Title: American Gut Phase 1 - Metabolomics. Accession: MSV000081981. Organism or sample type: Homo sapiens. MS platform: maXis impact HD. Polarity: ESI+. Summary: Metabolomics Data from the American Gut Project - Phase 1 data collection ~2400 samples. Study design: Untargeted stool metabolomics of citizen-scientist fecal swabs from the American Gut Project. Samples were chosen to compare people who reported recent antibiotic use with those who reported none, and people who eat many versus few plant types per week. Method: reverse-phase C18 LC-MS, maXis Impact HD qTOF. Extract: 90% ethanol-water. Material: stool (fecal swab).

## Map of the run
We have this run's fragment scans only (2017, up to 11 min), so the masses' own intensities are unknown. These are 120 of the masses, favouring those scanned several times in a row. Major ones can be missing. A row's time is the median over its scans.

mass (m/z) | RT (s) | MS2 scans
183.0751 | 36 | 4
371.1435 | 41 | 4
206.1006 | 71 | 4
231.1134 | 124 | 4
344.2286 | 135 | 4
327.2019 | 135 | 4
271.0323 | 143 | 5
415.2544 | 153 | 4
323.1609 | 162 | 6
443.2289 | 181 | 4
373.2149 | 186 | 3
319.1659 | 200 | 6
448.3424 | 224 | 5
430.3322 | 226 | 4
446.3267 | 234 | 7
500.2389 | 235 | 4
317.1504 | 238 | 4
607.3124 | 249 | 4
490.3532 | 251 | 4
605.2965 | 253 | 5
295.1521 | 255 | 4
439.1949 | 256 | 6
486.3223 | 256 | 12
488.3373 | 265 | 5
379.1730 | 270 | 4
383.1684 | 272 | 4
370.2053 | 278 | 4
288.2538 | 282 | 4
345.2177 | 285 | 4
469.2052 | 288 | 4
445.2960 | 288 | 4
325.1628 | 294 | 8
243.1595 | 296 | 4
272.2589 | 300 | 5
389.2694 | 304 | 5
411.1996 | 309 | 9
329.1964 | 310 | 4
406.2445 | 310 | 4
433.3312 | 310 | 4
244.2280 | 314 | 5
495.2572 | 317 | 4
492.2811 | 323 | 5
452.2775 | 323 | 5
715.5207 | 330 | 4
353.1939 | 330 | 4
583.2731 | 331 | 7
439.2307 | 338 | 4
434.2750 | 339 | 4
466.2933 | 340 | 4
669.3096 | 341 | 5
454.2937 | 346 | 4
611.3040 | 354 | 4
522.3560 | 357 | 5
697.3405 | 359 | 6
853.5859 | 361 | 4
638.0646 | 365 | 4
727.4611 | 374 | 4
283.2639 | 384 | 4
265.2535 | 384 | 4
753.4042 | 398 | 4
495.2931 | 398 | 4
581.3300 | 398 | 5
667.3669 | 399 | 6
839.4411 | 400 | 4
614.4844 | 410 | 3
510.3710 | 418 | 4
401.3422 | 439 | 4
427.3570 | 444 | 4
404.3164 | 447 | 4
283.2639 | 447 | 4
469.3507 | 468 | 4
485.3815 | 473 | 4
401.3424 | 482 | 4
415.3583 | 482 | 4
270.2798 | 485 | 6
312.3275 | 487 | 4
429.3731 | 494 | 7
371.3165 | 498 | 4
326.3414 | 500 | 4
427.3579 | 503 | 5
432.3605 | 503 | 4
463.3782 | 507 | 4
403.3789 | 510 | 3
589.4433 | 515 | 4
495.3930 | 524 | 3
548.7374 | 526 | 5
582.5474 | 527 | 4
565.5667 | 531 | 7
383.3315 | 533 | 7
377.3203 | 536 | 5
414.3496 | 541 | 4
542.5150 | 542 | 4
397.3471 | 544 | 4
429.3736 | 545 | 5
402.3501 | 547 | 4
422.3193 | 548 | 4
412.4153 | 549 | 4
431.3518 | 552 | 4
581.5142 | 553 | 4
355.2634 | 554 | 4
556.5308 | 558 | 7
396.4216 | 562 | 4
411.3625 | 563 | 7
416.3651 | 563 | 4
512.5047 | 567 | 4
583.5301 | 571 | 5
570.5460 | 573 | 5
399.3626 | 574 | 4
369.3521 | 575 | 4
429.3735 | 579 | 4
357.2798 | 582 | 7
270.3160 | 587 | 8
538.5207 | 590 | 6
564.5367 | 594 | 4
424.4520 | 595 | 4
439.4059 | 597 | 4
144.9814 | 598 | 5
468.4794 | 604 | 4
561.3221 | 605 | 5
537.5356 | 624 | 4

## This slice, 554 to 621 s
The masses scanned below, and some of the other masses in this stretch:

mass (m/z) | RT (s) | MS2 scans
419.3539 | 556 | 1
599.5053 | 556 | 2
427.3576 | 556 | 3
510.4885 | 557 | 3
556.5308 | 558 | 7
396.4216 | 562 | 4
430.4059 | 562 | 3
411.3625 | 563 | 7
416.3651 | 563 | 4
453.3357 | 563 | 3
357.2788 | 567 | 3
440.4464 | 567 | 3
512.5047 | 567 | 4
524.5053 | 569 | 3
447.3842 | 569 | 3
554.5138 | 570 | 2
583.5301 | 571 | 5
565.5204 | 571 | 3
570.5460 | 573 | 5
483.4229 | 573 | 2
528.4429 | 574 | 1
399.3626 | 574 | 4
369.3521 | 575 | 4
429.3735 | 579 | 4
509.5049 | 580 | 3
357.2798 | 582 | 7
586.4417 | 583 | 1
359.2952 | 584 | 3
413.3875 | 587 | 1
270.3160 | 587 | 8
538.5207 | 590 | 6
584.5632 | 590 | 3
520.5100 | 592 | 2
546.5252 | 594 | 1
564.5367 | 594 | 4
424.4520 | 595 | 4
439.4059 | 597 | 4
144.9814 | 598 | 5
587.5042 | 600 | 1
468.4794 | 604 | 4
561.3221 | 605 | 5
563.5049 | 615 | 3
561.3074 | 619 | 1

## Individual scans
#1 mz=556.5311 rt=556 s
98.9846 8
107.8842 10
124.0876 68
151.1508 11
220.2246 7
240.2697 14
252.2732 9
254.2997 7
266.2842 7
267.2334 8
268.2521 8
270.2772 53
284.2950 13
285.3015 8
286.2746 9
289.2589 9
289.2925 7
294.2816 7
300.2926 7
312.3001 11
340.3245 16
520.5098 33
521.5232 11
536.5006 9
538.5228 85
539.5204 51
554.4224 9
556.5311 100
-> Probably Cer 34:0;O3, C34H69NO4, as [M+H]+. This scan alone may not settle the call.
Assigned peaks: 240.2697 C16H34N+; 266.2842 C18H36N+; 267.2334 C17H31O2+; 284.2950 C18H38NO+; 286.2746 C17H36NO2+; 520.5098 C34H66NO2+ (2 H2O lost); 538.5228 C34H68NO3+ (H2O lost); 556.5311 C34H70NO4+ precursor

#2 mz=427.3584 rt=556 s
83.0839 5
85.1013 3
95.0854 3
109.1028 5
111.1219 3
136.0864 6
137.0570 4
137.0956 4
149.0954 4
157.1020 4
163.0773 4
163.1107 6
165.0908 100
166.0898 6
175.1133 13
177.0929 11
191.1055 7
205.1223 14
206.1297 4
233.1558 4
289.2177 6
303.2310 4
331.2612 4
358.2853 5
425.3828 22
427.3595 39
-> Ion formula C29H47O2+; adduct and structure open. This scan alone may not settle the call.
Assigned peaks: 137.0956 C9H13O+; 165.0908 C10H13O2+; 205.1223 C13H17O2+; 289.2177 C19H29O2+; 427.3595 C29H47O2+ precursor

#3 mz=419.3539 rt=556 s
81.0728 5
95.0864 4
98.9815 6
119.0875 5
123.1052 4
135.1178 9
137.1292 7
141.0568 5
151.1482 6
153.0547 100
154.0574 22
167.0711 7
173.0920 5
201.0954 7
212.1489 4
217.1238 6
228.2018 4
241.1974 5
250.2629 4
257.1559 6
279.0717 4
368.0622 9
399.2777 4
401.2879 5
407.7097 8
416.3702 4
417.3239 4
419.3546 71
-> Tentative composition C27H47O3+. This scan alone may not settle the call.
Assigned peaks: 95.0864 C7H11+; 135.1178 C10H15+; 151.1482 C11H19+; 153.0547 C8H9O3+; 167.0711 C9H11O3+; 217.1238 C14H17O2+; 419.3546 C27H47O3+ precursor

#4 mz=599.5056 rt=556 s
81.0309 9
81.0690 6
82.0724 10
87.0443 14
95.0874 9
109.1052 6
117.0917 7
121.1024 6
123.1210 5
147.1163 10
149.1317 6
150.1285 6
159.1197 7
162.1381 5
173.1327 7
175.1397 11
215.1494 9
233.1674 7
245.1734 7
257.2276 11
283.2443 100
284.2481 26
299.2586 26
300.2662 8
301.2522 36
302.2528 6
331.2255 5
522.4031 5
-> Tentative composition C39H67O4+.

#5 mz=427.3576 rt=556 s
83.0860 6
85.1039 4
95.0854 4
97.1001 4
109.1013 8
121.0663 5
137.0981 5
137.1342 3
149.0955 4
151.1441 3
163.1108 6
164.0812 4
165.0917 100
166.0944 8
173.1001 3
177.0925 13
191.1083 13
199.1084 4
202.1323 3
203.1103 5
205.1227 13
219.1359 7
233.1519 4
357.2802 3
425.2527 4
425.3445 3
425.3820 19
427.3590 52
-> C29H47O2+; most likely C29H46O2 as [M+H]+. No structure assigned. This scan alone may not settle the call.
Assigned peaks: 83.0860 C6H11+; 109.1013 C8H13+; 165.0917 C10H13O2+; 177.0925 C11H13O2+; 205.1227 C13H17O2+; 427.3590 C29H47O2+ precursor
Ranked candidates for C29H46O2 [M+H]+: CC(C)=CCCC(C)=CCCC(C)CCCC1(C)CCc2c(C)c(O)c(C)c(C)c2O1 0.18; Cc1c(C)c2c(c(C)c1O)CCC(C)(CCCC(C)CC=CC(C)C=CCC(C)C)O2 0.04; C=CC(C(C)CCC=C(C)CCCC(C)C)C1(C)CCc2c(C)c(O)c(C)c(C)c2O1 0.04; other 0.74

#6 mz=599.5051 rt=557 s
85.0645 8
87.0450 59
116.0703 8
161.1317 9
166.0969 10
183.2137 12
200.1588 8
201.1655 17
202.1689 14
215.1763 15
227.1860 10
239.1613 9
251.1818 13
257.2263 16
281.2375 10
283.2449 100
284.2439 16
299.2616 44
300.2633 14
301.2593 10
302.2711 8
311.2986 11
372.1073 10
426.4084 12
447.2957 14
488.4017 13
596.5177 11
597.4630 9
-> Low-mass fragments fit 116.0703 C5H10NO2+. Formula: undetermined. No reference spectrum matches.

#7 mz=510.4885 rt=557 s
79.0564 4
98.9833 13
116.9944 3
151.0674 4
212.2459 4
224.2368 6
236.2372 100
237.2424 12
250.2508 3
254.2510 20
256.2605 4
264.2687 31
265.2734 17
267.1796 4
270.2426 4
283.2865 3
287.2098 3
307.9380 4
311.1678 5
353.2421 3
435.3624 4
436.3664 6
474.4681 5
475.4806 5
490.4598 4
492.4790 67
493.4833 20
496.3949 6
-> C32H64NO3+; most likely C32H63NO3 as [M+H]+. No structure assigned. This scan alone may not settle the call.
Assigned peaks: 236.2372 C16H30N+; 264.2687 C18H34N+; 474.4681 C32H60NO+ (2 H2O lost); 492.4790 C32H62NO2+ (H2O lost)

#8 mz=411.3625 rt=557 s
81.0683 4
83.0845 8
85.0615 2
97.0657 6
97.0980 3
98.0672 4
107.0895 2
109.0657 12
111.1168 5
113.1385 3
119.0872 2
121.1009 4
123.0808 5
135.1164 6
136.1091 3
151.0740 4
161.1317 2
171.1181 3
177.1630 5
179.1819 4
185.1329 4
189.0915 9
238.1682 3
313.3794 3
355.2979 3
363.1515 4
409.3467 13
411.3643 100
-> Tentative composition C29H47O+.

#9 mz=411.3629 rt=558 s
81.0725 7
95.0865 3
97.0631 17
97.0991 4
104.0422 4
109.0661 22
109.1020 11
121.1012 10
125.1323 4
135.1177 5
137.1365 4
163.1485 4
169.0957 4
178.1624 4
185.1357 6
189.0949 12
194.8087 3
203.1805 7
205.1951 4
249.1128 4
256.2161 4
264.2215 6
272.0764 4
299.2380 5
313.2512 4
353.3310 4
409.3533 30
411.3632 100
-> Tentative composition C29H47O+. This scan alone may not settle the call.

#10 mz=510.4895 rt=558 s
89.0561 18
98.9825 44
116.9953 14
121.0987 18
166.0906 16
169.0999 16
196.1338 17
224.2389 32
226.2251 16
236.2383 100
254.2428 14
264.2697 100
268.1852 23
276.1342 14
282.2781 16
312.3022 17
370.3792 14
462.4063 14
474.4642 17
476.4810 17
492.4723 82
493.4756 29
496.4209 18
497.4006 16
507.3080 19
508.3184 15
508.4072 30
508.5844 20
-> Lipid: Cer 32:1;O2 (C32H63NO3, [M+H]+). Only the total of carbons and double bonds is known.
Assigned peaks: 196.1338 C11H18NO2+; 236.2383 C16H30N+; 264.2697 C18H34N+

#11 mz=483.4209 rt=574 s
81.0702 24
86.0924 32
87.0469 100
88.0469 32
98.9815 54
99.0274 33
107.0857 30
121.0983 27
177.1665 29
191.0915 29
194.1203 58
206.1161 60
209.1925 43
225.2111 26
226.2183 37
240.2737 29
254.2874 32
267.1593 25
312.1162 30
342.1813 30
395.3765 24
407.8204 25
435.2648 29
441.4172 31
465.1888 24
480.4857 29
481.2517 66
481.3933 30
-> Low-mass fragments fit 107.0857 C8H11+, 81.0702 C6H9+. Formula: undetermined. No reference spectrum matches.

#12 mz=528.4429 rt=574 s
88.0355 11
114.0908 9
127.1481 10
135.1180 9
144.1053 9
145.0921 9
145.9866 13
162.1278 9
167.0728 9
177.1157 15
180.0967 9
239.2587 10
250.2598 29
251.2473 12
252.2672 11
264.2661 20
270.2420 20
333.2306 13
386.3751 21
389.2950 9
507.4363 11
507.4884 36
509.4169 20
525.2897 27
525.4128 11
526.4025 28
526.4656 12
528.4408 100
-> Low-mass fragments fit 162.1278 C11H16N+, 127.1481 C9H19+. Formula: undetermined. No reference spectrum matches.

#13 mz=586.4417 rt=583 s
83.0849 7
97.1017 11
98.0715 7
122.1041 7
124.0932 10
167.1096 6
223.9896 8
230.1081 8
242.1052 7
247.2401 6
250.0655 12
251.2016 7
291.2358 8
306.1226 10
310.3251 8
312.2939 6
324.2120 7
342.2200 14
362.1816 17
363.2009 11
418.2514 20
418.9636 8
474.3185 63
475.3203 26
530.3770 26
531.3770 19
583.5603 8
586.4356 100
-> Low-mass fragments fit 98.0715 C4H8N3+, 97.1017 C7H13+. Formula: undetermined. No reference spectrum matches.

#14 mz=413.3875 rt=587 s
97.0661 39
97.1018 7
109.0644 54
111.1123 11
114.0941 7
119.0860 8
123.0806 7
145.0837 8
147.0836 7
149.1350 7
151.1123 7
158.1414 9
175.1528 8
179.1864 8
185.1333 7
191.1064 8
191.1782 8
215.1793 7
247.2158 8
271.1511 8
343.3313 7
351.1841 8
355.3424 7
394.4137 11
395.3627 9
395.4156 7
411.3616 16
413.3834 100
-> Low-mass fragments fit 151.1123 C10H15O+, 123.0806 C8H11O+, 119.0860 C9H11+, 97.1018 C7H13+. Formula: undetermined. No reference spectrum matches.

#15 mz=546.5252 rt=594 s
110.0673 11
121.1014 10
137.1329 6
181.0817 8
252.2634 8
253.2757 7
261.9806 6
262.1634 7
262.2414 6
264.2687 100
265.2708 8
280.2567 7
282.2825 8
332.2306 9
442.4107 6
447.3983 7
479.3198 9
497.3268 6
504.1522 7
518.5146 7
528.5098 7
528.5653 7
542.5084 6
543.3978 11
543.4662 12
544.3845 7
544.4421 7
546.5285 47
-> Ion formula C36H68NO2+; adduct and structure open. Class: Sphingolipids.
Assigned peaks: 121.1014 C9H13+; 137.1329 C10H17+; 264.2687 C18H34N+; 546.5285 C36H68NO2+ precursor

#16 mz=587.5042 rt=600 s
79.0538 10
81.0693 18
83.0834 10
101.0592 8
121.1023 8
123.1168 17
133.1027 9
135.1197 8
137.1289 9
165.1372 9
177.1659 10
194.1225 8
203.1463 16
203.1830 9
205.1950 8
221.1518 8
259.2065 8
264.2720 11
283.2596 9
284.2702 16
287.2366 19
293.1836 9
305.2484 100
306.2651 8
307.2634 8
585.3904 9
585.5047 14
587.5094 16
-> Ion formula C38H67O4+; adduct and structure open.
Assigned peaks: 79.0538 C6H7+; 81.0693 C6H9+; 101.0592 C5H9O2+; 121.1023 C9H13+; 123.1168 C9H15+; 205.1950 C15H25+; 259.2065 C18H27O+; 287.2366 C20H31O+; 305.2484 C20H33O2+; 307.2634 C20H35O2+

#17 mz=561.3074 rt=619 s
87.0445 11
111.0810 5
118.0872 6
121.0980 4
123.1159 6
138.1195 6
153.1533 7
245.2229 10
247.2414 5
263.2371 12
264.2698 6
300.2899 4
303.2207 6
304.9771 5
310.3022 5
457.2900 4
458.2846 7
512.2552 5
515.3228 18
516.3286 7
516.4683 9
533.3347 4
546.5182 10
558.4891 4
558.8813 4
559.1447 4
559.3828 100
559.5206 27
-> Low-mass fragments fit 118.0872 C5H12NO2+, 111.0810 C7H11O+, 87.0445 C4H7O2+. Formula: undetermined. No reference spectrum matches.

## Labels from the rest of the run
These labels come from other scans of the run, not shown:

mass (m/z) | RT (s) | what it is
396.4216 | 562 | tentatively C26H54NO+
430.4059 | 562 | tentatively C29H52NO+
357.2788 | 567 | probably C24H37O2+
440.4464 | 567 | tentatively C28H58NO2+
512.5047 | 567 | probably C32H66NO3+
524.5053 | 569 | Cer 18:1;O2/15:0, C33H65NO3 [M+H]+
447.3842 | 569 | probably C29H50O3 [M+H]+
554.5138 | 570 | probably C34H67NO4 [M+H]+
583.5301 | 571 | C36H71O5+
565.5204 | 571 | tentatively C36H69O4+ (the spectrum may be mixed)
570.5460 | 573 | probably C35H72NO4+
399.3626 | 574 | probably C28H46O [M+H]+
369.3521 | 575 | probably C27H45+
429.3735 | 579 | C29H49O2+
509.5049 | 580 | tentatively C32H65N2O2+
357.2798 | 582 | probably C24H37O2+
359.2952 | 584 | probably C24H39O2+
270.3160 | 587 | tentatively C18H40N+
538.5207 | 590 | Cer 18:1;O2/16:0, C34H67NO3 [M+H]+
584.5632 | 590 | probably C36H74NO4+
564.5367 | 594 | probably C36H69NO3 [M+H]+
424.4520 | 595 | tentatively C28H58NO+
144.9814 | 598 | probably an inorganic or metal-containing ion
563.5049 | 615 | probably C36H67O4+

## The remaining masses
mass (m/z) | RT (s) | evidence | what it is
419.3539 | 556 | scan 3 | tentatively C27H47O3+
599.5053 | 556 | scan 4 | tentatively C39H67O4+
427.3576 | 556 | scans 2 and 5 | probably C29H46O2 [M+H]+
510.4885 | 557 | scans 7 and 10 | Cer 32:1;O2, C32H63NO3 [M+H]+
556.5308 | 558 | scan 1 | likely Cer 34:0;O3, C34H69NO4 [M+H]+
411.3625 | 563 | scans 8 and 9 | tentatively C29H47O+
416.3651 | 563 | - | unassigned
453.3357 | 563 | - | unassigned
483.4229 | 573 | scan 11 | unassigned
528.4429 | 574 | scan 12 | unassigned
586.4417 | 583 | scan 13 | unassigned
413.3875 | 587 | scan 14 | unassigned
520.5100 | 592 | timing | probably [M+H-H2O]+ of the molecule that gives 538.5207 (Cer 18:1;O2/16:0)
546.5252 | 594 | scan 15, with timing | probably [M+H-H2O]+ of the molecule that gives 564.5367 (C36H69NO3)
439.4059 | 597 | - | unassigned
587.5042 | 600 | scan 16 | C38H67O4+
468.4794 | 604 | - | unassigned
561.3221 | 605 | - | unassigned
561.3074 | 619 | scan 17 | unassigned

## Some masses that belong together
- At 590 s, 2 masses probably come from one molecule, Cer 18:1;O2/16:0 (C34H67NO3): 538.5207 [M+H]+ and 520.5100 [M+H-H2O]+.
- At 594 s, 2 masses probably come from one molecule, C36H69NO3: 564.5367 [M+H]+ and 546.5252 [M+H-H2O]+.